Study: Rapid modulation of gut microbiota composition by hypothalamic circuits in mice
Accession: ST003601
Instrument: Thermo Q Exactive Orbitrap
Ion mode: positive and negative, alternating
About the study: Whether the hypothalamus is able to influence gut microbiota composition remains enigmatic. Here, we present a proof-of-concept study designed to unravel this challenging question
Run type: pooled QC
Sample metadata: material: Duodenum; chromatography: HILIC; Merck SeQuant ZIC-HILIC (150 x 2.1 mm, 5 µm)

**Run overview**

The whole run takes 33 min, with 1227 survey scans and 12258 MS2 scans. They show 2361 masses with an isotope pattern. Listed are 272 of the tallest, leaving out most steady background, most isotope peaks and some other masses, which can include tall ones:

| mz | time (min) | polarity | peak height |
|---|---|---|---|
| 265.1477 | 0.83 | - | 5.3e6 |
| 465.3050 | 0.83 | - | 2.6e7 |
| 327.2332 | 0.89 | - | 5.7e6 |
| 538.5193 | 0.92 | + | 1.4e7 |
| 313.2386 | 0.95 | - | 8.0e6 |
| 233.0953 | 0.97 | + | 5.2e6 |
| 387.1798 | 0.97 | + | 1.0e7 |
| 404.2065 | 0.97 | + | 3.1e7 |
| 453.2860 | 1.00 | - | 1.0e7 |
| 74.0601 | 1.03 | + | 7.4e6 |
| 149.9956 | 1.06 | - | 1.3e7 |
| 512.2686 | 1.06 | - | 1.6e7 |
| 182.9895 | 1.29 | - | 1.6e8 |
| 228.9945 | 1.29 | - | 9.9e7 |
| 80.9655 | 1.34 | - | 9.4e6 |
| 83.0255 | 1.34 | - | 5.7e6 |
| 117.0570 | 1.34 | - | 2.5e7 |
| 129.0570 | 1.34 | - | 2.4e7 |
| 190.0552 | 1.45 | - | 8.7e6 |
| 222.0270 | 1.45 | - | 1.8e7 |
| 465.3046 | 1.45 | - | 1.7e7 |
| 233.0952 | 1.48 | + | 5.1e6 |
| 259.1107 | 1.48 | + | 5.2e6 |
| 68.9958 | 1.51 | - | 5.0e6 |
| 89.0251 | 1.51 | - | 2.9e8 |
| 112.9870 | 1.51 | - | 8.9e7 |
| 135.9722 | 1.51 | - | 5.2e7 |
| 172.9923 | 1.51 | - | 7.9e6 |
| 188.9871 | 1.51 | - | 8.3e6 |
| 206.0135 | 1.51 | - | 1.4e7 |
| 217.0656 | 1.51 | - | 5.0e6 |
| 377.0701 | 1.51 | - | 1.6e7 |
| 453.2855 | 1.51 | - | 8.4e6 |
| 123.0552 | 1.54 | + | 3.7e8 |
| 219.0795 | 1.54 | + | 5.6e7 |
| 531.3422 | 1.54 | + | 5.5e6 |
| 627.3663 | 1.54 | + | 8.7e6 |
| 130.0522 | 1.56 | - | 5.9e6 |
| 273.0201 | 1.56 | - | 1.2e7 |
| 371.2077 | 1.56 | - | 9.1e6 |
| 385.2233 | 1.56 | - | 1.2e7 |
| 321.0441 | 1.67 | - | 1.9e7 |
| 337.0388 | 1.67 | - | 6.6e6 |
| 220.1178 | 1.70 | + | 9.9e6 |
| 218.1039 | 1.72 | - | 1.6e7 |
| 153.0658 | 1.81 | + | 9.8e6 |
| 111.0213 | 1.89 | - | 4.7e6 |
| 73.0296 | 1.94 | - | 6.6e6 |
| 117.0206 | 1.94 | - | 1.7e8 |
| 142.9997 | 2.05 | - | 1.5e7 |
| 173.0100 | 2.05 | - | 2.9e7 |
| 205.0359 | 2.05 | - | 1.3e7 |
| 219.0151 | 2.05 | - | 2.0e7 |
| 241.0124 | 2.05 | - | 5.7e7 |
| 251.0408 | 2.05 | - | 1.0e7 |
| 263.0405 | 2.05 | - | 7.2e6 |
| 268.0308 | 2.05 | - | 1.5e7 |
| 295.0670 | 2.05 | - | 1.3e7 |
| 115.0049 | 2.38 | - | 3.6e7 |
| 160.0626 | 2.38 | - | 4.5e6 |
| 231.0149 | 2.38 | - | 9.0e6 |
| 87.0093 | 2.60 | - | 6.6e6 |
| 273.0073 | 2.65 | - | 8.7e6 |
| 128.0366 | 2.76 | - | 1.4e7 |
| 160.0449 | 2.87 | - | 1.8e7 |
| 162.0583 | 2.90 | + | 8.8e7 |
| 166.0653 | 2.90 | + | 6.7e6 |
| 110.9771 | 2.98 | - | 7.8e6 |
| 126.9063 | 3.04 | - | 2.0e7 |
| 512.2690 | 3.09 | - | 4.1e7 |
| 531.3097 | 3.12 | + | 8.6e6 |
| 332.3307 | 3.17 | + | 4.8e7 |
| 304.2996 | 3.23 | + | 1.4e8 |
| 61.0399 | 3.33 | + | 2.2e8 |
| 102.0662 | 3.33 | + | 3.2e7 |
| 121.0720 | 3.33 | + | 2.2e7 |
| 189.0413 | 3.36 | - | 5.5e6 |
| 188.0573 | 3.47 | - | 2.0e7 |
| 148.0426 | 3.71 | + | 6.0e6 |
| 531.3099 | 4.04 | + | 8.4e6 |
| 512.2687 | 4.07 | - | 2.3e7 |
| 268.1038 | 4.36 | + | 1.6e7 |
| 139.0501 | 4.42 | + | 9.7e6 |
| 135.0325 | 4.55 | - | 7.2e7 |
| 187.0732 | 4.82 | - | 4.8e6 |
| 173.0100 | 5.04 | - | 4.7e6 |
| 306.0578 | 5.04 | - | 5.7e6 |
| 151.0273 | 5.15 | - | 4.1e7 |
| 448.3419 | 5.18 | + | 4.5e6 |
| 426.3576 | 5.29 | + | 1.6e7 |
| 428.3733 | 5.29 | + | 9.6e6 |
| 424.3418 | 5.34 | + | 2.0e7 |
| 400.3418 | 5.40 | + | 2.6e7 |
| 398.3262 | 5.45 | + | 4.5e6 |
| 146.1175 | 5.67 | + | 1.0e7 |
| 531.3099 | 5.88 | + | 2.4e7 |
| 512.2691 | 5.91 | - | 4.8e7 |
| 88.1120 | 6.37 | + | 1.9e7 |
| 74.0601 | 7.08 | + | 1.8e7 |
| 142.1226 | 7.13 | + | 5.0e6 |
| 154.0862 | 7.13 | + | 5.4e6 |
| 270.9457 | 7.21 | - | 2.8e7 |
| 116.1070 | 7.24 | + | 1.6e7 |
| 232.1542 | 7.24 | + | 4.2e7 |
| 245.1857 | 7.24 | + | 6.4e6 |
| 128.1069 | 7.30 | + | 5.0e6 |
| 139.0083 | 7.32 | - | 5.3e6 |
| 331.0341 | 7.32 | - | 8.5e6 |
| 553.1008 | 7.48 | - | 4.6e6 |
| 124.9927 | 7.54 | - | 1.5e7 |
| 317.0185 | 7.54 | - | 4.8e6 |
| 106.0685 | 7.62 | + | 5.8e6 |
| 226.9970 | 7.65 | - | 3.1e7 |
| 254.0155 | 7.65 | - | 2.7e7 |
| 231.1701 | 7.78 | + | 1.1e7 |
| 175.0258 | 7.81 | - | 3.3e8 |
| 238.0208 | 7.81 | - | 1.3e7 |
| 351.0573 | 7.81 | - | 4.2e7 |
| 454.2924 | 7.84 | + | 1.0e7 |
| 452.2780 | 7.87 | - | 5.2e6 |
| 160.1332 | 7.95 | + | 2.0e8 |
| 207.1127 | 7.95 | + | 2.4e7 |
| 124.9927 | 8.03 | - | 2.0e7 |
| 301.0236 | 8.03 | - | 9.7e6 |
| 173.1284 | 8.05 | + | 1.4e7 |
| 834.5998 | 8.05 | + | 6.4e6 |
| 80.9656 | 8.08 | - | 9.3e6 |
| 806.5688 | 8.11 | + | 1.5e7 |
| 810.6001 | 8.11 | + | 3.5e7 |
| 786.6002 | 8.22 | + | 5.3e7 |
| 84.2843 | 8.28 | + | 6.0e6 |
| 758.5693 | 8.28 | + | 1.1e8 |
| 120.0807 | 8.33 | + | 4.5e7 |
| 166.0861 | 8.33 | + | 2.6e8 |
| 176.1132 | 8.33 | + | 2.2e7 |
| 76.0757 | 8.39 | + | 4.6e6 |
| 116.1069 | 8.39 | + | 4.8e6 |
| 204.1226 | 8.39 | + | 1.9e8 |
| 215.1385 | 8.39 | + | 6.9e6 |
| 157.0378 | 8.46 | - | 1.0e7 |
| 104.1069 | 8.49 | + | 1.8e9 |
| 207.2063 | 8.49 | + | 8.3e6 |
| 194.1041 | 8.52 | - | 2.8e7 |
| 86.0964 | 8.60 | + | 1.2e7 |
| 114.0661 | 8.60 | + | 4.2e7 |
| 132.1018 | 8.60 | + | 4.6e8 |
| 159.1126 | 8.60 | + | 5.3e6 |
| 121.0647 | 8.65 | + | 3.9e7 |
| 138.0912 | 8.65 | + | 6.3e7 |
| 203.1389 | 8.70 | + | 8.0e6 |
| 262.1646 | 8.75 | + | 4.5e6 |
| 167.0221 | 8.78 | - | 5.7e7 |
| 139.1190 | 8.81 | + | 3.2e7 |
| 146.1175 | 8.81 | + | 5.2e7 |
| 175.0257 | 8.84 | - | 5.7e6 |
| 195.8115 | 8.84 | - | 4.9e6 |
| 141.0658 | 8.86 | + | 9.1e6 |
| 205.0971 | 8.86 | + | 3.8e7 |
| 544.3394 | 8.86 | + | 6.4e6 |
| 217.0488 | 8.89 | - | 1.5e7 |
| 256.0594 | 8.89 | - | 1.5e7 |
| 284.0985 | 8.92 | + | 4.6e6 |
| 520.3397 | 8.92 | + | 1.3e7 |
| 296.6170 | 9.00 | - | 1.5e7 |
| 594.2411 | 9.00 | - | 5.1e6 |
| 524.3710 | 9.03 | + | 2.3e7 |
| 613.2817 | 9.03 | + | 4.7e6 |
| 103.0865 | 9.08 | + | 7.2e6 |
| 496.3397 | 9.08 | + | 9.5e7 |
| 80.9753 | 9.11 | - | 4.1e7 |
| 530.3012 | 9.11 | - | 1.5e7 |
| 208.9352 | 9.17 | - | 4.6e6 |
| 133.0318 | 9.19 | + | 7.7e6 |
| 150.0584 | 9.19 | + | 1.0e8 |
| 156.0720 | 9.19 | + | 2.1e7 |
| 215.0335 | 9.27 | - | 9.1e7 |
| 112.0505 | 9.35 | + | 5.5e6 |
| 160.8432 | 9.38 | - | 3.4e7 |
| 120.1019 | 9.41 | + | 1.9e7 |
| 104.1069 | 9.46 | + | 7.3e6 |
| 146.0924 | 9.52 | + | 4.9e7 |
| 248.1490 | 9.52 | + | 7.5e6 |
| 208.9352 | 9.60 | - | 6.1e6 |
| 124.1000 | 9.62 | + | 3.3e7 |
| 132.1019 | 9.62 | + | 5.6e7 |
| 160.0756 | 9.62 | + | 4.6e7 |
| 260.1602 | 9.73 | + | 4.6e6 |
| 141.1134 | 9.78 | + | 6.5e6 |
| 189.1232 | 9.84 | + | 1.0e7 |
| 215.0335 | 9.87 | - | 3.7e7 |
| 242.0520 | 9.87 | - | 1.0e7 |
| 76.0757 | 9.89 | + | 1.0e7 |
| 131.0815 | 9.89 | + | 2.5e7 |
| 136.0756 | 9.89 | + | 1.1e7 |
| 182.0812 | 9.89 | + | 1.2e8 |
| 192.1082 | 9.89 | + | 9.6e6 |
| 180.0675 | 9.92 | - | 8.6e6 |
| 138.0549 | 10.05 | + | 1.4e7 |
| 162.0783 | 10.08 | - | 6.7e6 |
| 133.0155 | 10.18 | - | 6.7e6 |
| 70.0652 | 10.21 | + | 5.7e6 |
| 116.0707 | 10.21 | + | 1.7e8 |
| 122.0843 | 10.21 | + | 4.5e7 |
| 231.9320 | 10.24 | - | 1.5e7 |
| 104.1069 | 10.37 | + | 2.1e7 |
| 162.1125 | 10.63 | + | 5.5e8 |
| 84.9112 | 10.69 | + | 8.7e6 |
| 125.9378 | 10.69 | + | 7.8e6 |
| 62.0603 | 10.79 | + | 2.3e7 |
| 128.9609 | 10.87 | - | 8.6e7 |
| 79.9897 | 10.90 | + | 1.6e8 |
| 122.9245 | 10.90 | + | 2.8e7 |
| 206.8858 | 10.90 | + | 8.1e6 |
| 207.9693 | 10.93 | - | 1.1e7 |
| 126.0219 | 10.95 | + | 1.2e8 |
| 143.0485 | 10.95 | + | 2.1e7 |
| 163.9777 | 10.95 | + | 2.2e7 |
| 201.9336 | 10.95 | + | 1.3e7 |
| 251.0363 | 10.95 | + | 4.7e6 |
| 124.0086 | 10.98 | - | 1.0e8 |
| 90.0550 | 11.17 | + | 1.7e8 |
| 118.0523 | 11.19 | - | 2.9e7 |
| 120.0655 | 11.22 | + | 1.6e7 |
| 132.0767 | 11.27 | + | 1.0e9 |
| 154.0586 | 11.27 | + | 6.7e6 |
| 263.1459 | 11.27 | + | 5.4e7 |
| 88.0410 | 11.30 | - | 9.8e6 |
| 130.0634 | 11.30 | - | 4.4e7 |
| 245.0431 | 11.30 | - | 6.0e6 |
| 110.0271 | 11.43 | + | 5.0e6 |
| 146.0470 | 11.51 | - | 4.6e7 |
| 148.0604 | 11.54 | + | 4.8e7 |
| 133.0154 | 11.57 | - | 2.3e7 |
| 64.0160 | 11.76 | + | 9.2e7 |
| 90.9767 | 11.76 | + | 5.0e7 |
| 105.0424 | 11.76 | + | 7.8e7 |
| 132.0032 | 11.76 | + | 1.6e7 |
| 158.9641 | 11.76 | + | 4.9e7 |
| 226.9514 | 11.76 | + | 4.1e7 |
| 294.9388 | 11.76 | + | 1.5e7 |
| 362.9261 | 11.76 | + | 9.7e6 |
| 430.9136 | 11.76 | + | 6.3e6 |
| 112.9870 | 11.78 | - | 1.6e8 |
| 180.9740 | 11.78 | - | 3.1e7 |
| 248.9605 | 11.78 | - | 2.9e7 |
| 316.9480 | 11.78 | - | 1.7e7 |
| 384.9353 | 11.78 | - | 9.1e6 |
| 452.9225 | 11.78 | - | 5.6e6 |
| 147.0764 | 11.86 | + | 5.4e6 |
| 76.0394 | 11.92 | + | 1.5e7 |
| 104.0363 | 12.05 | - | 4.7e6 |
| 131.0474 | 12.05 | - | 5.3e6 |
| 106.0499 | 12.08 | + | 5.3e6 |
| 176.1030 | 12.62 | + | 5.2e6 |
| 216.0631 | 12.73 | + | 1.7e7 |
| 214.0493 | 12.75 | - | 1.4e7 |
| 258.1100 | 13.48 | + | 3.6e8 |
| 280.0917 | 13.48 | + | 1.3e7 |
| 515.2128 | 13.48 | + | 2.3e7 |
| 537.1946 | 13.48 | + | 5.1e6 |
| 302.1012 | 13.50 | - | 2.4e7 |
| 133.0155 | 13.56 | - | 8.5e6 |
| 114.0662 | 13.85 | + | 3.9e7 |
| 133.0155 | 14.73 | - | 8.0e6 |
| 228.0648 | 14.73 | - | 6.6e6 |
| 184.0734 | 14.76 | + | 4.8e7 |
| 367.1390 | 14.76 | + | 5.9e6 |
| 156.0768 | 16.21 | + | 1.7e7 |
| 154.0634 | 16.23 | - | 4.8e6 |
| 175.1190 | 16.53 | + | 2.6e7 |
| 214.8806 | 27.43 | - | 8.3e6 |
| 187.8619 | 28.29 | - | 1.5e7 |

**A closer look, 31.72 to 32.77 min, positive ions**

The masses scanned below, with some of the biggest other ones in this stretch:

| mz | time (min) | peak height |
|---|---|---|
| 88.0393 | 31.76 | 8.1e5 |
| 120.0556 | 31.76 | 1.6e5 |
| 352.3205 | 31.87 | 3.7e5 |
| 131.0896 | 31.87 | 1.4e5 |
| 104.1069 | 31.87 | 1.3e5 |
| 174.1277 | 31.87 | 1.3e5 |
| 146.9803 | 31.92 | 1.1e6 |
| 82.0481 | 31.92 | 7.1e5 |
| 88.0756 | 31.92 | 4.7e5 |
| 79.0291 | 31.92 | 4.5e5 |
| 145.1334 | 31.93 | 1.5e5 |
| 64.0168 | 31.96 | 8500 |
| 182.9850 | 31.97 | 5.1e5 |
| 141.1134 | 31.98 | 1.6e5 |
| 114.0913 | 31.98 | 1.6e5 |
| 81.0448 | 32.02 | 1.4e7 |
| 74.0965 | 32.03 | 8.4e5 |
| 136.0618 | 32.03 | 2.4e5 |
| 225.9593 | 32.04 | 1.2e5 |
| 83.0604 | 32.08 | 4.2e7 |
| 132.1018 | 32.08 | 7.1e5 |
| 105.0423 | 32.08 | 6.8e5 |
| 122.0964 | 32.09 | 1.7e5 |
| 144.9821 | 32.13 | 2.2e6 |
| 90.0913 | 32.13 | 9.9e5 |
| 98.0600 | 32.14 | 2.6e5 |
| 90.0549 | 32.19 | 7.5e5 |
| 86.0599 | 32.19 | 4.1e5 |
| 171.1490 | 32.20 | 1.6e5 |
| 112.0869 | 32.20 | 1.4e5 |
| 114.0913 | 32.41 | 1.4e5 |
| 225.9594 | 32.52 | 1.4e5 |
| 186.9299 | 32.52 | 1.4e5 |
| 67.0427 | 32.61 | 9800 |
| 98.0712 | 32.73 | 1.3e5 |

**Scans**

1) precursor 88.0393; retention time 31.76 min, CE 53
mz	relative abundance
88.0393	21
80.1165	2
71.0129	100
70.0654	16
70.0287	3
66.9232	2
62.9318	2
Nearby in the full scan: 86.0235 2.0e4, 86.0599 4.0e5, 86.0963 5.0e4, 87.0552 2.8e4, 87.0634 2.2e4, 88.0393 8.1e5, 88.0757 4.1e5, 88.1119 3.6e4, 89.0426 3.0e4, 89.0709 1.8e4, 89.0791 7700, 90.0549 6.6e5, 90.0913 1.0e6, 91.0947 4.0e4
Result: Ion formula C3H6NO2+; adduct and structure open.
Assigned peaks:
88.0393 C3H6NO2+ precursor
71.0129 C3H3O2+ loss of NH3

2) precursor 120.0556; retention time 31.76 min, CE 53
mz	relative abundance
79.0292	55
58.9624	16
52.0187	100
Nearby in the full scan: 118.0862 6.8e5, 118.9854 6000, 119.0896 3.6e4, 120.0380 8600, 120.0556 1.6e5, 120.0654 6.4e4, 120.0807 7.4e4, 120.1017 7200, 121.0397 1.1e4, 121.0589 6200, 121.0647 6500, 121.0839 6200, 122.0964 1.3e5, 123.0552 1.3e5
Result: Ion formula C6H6N3+; adduct and structure open.
Assigned peaks:
79.0292 C4H3N2+ loss of C2H3N
52.0187 C3H2N+ loss of C3H4N2

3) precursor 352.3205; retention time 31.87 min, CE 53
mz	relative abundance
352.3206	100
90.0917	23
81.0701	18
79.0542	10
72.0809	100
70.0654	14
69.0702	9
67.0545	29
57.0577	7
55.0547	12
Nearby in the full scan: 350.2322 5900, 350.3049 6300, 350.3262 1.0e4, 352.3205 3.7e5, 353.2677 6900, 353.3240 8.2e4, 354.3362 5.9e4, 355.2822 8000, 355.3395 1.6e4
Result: Tentatively 2-(dimethylamino)ethyl (9Z,12Z)-octadeca-9,12-dienoate, CCCCCC=CCC=CCCCCCCCC(=O)OCCN(C)C or a related isomer (C22H41NO2, [M+H]+). Likely class: Fatty Acyls.
Assigned peaks:
352.3206 C22H42NO2+ precursor
90.0917 C4H12NO+
81.0701 C6H9+
79.0542 C6H7+
72.0809 C4H10N+
70.0654 C4H8N+
69.0702 C5H9+
67.0545 C5H7+
55.0547 C4H7+

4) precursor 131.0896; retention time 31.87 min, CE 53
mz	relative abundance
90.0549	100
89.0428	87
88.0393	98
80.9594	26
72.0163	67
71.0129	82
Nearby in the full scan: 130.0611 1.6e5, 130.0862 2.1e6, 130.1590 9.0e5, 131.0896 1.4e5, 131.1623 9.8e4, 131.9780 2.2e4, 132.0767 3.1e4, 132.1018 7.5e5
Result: Likely formula C6H11NO2 ([M+H]+, ion C6H12NO2+). What was isolated is the M+1 isotope of that ion.

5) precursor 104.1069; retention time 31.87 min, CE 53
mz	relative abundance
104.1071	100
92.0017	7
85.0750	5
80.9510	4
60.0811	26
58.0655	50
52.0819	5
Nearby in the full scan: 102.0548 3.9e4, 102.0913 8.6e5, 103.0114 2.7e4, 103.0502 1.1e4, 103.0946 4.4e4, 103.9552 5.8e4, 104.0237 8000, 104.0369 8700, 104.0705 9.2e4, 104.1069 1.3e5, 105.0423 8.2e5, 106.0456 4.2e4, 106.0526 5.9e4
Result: Tentatively Choline, C[N+](C)(C)CCO (C5H14NO, [M]+). Likely class: Organonitrogen compounds. The spectrum may be mixed.
Assigned peaks:
104.1071 C5H14NO+ precursor
60.0811 C3H10N+ loss of C2H4O
58.0655 C3H8N+ loss of C2H6O
Chance of each structure for C5H14NO [M]+:
Choline, C[N+](C)(C)CCO (0.50)
something else (0.50)

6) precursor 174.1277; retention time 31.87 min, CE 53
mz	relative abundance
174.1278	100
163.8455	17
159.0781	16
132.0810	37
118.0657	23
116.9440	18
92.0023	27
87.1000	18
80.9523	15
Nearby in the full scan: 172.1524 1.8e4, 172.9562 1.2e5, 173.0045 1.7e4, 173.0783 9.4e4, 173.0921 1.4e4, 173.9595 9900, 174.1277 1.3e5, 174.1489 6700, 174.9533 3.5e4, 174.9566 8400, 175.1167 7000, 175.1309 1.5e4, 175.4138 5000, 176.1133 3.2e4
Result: Ion formula probably C12H16N+.

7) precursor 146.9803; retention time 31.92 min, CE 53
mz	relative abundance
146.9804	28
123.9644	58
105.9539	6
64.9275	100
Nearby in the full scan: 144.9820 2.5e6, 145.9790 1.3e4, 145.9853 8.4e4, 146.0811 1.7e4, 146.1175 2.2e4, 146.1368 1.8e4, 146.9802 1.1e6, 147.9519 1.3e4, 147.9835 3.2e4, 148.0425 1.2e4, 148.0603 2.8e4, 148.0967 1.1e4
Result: Likely inorganic or metal-containing ion.

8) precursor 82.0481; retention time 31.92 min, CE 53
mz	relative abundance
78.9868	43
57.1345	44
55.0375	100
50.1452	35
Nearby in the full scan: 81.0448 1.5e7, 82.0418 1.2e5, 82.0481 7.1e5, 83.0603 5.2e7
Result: Ion formula C4H5N2+; adduct and structure open. What was isolated is the M+1 isotope of that ion.

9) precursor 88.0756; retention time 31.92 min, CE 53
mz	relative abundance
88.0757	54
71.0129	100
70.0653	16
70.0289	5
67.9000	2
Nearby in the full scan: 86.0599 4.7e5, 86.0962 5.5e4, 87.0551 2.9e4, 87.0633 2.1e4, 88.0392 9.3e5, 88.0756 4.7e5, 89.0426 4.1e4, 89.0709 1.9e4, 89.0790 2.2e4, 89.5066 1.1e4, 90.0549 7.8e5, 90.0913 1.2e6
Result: Ion formula probably C4H10NO+. This scan alone may not settle the call. Much of the strong signal is not assigned to this ion. The spectrum may be mixed.

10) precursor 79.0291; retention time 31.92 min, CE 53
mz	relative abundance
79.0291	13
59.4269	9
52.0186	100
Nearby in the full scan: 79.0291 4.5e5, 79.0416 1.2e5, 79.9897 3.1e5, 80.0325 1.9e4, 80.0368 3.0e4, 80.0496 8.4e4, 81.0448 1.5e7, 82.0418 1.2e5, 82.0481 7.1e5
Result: Likely formula C4H2N2 ([M+H]+, ion C4H3N2+). This scan alone may not settle the call.
Assigned peaks:
79.0291 C4H3N2+ precursor
52.0186 C3H2N+ loss of HCN

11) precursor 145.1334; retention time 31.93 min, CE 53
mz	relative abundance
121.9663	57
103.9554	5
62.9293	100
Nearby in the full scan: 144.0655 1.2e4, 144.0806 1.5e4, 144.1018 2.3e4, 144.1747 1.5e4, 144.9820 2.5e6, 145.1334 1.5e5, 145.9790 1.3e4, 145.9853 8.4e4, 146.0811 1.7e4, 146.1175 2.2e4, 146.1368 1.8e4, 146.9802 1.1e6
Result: Ion formula probably C7H17N2O+. Another ion of the same compound would help confirm this. Much of the strong signal is not assigned to this ion. The spectrum may be mixed.

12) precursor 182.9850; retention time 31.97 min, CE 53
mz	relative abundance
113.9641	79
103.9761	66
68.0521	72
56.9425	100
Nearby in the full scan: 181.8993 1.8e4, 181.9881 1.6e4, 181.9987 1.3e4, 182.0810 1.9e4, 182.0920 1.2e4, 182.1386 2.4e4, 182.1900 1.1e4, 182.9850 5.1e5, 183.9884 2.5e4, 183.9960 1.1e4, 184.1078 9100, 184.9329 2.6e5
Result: Likely inorganic or metal-containing ion.

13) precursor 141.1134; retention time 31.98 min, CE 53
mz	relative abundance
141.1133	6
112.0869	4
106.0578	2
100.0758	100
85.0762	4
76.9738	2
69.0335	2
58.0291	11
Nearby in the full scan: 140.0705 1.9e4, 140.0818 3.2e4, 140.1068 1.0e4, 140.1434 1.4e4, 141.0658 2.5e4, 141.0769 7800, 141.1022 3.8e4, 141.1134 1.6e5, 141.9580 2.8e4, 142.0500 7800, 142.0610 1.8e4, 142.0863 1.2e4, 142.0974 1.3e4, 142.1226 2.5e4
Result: Ion formula C6H13N4+; adduct and structure open.

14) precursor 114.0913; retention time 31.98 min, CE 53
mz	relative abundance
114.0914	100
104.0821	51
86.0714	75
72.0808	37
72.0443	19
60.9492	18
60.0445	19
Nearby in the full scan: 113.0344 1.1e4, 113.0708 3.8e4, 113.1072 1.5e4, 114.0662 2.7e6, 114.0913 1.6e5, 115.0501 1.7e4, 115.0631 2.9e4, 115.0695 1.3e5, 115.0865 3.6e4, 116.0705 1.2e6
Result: Likely formula C6H11NO ([M+H]+, ion C6H12NO+). The spectrum may be mixed.

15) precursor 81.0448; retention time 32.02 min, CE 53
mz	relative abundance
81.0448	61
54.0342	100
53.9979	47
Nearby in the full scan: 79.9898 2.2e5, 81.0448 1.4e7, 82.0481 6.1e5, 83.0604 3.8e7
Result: Likely formula C4H4N2 ([M+H]+, ion C4H5N2+).
Assigned peaks:
81.0448 C4H5N2+ precursor
54.0342 C3H4N+ loss of HCN

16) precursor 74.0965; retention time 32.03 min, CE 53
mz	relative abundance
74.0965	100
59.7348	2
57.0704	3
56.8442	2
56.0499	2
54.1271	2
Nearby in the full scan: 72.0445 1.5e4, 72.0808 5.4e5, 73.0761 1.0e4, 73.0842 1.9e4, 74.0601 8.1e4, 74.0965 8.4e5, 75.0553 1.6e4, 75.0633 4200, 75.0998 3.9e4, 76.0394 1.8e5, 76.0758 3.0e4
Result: Ion formula C4H12N+; adduct and structure open.

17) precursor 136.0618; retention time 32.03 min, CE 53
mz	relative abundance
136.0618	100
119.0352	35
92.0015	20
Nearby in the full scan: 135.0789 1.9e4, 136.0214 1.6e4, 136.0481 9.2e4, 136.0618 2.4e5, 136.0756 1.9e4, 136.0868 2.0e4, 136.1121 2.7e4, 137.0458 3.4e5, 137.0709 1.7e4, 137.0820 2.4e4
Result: Ion formula C5H6N5+; adduct and structure open. This scan alone may not settle the call.
Assigned peaks:
136.0618 C5H6N5+ precursor
119.0352 C5H3N4+ loss of NH3

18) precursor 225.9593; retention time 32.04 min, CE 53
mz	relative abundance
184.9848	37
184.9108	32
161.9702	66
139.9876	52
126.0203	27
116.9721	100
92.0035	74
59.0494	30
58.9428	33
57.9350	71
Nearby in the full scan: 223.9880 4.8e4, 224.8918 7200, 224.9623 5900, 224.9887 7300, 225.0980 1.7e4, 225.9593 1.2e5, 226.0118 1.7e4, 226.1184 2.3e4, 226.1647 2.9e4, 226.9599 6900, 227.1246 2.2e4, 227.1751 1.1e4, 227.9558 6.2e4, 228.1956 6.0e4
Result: Likely inorganic or metal-containing ion.

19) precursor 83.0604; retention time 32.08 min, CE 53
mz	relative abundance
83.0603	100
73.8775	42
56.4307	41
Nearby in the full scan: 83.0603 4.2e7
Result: Ion formula C4H7N2+; adduct and structure open. This scan alone may not settle the call.

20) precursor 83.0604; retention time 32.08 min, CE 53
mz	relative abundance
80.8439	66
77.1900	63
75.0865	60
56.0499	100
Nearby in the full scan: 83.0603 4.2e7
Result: Ion formula C4H7N2+; adduct and structure open. This scan alone may not settle the call. Much of the strong signal is not assigned to this ion.

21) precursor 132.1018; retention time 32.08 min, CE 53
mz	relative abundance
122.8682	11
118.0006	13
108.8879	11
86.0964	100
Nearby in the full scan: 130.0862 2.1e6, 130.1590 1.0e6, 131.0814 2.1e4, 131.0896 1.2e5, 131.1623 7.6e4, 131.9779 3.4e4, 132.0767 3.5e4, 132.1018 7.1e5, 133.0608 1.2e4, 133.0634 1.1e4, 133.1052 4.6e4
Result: Likely formula C6H13NO2 ([M+H]+, ion C6H14NO2+).
Assigned peaks:
86.0964 C5H12N+ loss of CH2O2
Chance of each structure for C6H13NO2 [M+H]+:
Isoleucine, CCC(C)C(N)C(=O)O (0.27)
Leucine, CC(C)CC(N)C(=O)O (0.04)
something else (0.69)

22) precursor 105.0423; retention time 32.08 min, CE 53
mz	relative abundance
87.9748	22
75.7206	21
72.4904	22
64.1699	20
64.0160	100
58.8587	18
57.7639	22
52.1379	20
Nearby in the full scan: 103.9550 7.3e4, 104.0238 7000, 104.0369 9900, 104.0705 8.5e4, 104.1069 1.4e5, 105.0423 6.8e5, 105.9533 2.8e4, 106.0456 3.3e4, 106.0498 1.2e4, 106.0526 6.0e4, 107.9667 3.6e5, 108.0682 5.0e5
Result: Ion formula probably C4H6N2Na+. This scan alone may not settle the call. Much of the strong signal is not assigned to this ion.

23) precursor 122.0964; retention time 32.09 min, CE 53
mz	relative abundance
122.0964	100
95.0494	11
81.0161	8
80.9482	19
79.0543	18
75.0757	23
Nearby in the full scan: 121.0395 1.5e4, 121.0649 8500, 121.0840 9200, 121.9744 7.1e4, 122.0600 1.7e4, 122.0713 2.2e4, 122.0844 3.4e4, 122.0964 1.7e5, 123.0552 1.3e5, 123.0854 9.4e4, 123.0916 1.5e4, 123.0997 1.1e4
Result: Ion formula probably C8H12N+.

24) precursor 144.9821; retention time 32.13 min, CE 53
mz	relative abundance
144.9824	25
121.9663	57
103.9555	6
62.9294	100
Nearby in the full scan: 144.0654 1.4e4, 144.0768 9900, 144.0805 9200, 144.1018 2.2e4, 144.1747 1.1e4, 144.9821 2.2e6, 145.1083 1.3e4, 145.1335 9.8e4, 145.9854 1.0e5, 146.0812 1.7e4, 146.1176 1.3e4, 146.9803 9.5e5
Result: Likely inorganic or metal-containing ion.

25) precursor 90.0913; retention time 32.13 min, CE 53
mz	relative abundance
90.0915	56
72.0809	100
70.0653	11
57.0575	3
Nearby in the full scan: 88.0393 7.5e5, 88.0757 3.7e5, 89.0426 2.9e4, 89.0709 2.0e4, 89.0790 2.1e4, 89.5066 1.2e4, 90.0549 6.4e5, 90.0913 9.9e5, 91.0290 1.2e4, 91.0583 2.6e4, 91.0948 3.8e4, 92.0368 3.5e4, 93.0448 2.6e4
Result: Likely Dimethylethanolamine, CN(C)CCO (C4H11NO, [M+H]+).
Assigned peaks:
90.0915 C4H12NO+ precursor
72.0809 C4H10N+ loss of H2O
Chance of each structure for C4H11NO [M+H]+:
Dimethylethanolamine, CN(C)CCO (0.77)
something else (0.23)

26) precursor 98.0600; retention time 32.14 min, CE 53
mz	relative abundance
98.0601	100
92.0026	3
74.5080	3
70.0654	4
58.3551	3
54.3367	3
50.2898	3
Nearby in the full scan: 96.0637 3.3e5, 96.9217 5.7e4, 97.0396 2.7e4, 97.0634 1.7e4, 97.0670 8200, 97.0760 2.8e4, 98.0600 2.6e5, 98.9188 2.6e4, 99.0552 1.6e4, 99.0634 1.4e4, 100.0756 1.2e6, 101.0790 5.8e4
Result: Ion formula C5H8NO+; adduct and structure open. This scan alone may not settle the call.

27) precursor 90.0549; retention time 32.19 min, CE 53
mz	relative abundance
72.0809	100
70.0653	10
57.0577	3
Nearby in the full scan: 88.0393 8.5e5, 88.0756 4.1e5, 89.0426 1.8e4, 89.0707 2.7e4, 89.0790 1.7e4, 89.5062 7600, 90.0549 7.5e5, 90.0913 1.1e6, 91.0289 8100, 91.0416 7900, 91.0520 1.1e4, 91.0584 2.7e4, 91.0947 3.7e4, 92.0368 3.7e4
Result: Ion formula C3H8NO2+; adduct and structure open. Much of the strong signal is not assigned to this ion. The spectrum may be mixed.

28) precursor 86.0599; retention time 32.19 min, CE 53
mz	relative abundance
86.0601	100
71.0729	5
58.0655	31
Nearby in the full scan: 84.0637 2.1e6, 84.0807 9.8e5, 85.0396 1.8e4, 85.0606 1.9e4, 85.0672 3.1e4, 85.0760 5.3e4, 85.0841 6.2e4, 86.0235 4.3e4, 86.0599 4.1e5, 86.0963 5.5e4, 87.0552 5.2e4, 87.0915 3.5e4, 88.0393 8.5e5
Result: Ion formula C4H8NO+; adduct and structure open. This scan alone may not settle the call.
Assigned peaks:
86.0601 C4H8NO+ precursor
58.0655 C3H8N+ loss of CO
Chance of each structure:
1,3-dimethylaziridin-2-one, CC1C(=O)N1C as [M+H]+ (0.12)
1,1-dimethylaziridin-1-ium-2-one, C[N+]1(C)CC1=O as [M]+ (0.05)
3-ethylaziridin-2-one, CCC1NC1=O as [M+H]+ (0.05)
something else (0.78)

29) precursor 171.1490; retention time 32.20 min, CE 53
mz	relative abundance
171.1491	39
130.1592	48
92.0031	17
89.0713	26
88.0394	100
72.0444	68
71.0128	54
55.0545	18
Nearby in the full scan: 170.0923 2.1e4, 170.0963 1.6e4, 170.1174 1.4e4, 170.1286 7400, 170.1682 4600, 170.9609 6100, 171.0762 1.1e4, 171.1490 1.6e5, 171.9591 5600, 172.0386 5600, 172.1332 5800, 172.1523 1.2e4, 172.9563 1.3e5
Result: Ion formula C9H19N2O+; adduct and structure open. This scan alone may not settle the call. Much of the strong signal is not assigned to this ion.

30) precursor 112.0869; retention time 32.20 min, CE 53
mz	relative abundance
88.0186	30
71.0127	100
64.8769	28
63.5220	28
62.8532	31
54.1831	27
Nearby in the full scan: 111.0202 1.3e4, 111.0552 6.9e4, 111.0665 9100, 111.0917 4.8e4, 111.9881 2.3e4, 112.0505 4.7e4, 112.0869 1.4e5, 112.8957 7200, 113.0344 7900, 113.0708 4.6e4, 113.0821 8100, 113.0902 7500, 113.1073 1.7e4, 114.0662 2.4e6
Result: Ion formula C5H10N3+; adduct and structure open. Another ion of the same compound would help confirm this. Much of the strong signal is not assigned to this ion.

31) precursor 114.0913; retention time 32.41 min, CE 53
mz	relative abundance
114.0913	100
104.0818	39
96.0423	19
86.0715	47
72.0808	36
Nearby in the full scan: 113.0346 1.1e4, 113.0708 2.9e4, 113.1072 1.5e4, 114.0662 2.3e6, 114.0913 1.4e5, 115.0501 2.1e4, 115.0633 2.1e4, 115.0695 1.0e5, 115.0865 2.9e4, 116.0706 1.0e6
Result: Likely formula C6H11NO ([M+H]+, ion C6H12NO+). The spectrum may be mixed.

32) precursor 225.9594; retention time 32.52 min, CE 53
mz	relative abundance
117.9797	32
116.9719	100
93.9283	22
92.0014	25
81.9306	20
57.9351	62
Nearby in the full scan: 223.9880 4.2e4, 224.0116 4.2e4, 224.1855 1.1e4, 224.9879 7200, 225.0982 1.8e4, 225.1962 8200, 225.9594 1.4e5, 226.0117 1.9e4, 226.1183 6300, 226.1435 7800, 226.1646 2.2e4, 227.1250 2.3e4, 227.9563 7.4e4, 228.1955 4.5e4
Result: Likely inorganic or metal-containing ion.

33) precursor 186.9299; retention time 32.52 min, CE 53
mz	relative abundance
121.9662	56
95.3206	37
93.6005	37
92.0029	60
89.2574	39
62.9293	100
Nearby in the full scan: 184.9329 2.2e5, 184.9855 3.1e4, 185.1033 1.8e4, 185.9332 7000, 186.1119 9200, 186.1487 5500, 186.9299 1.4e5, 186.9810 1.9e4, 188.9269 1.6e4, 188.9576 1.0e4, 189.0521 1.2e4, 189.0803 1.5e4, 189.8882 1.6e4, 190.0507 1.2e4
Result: Likely inorganic or metal-containing ion.

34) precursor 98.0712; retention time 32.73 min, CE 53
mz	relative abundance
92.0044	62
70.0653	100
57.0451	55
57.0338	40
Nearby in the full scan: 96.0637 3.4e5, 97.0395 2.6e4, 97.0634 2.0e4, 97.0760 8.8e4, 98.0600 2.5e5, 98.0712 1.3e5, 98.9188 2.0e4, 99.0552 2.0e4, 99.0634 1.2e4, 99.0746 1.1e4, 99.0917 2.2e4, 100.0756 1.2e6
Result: Ion formula C4H8N3+; adduct and structure open. The spectrum may be mixed.

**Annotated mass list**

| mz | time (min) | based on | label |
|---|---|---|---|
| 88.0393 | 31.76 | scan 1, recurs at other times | C3H6NO2+ (perhaps background, or a peak's tail) |
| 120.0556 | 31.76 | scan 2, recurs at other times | C6H6N3+ (perhaps background, or a peak's tail) |
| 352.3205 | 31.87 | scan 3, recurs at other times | tentatively 2-(dimethylamino)ethyl (9Z,12Z)-octadeca-9,12-dienoate or an isomer, C22H41NO2 [M+H]+ (perhaps background, or a peak's tail) |
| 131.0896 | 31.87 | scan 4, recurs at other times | perhaps an isotope peak of C6H12NO2+ (perhaps background, or a peak's tail) |
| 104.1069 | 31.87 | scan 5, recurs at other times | tentatively Choline, C5H14NO [M]+ (the spectrum may be mixed) (perhaps background, or a peak's tail) |
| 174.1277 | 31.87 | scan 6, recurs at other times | tentatively C12H16N+ (perhaps background, or a peak's tail) |
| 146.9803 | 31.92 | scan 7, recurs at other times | probably an inorganic or metal-containing ion (perhaps background, or a peak's tail) |
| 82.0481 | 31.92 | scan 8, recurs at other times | perhaps an isotope peak of C4H5N2+ (perhaps background, or a peak's tail) |
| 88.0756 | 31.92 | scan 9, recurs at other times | tentatively C4H10NO+ (the spectrum may be mixed) (perhaps background, or a peak's tail) |
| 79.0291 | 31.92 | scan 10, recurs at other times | probably C4H2N2 [M+H]+ (perhaps background, or a peak's tail) |
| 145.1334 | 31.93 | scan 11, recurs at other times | tentatively C7H17N2O+ (the spectrum may be mixed) (perhaps background, or a peak's tail) |
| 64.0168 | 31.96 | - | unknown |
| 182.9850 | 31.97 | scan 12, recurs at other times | probably an inorganic or metal-containing ion (perhaps background, or a peak's tail) |
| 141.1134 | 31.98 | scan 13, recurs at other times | probably C6H13N4+ (perhaps background, or a peak's tail) |
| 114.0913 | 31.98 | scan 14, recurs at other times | probably C6H11NO [M+H]+ (the spectrum may be mixed) (perhaps background, or a peak's tail) |
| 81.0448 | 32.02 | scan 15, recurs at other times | probably C4H4N2 [M+H]+ (perhaps background, or a peak's tail) |
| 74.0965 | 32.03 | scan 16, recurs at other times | probably C4H12N+ (perhaps background, or a peak's tail) |
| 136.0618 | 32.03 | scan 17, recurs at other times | probably C5H6N5+ (perhaps background, or a peak's tail) |
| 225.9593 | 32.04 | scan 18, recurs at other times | probably an inorganic or metal-containing ion (perhaps background, or a peak's tail) |
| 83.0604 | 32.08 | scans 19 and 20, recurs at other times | probably C4H7N2+ (perhaps background, or a peak's tail) |
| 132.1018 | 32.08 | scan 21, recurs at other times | probably C6H13NO2 [M+H]+ (perhaps background, or a peak's tail) |
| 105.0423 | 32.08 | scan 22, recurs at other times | tentatively C4H6N2Na+ (the spectrum may be mixed) (perhaps background, or a peak's tail) |
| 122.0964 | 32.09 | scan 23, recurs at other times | tentatively C8H12N+ (perhaps background, or a peak's tail) |
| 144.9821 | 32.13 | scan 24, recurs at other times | probably an inorganic or metal-containing ion (perhaps background, or a peak's tail) |
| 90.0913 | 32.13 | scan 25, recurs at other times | likely Dimethylethanolamine, C4H11NO [M+H]+ (perhaps background, or a peak's tail) |
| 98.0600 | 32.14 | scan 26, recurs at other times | probably C5H8NO+ (perhaps background, or a peak's tail) |
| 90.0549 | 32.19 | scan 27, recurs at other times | probably C3H8NO2+ (the spectrum may be mixed) (perhaps background, or a peak's tail) |
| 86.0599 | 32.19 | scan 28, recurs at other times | probably C4H8NO+ (perhaps background, or a peak's tail) |
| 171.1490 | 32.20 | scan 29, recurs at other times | probably C9H19N2O+ (the spectrum may be mixed) (perhaps background, or a peak's tail) |
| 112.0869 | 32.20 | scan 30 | probably C5H10N3+ (the spectrum may be mixed) |
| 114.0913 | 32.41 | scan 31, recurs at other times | probably C6H11NO [M+H]+ (the spectrum may be mixed) (perhaps background, or a peak's tail) |
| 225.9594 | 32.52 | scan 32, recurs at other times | probably an inorganic or metal-containing ion (perhaps background, or a peak's tail) |
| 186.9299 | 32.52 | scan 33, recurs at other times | probably an inorganic or metal-containing ion (perhaps background, or a peak's tail) |
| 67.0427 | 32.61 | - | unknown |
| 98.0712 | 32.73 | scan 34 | probably C4H8N3+ (the spectrum may be mixed) |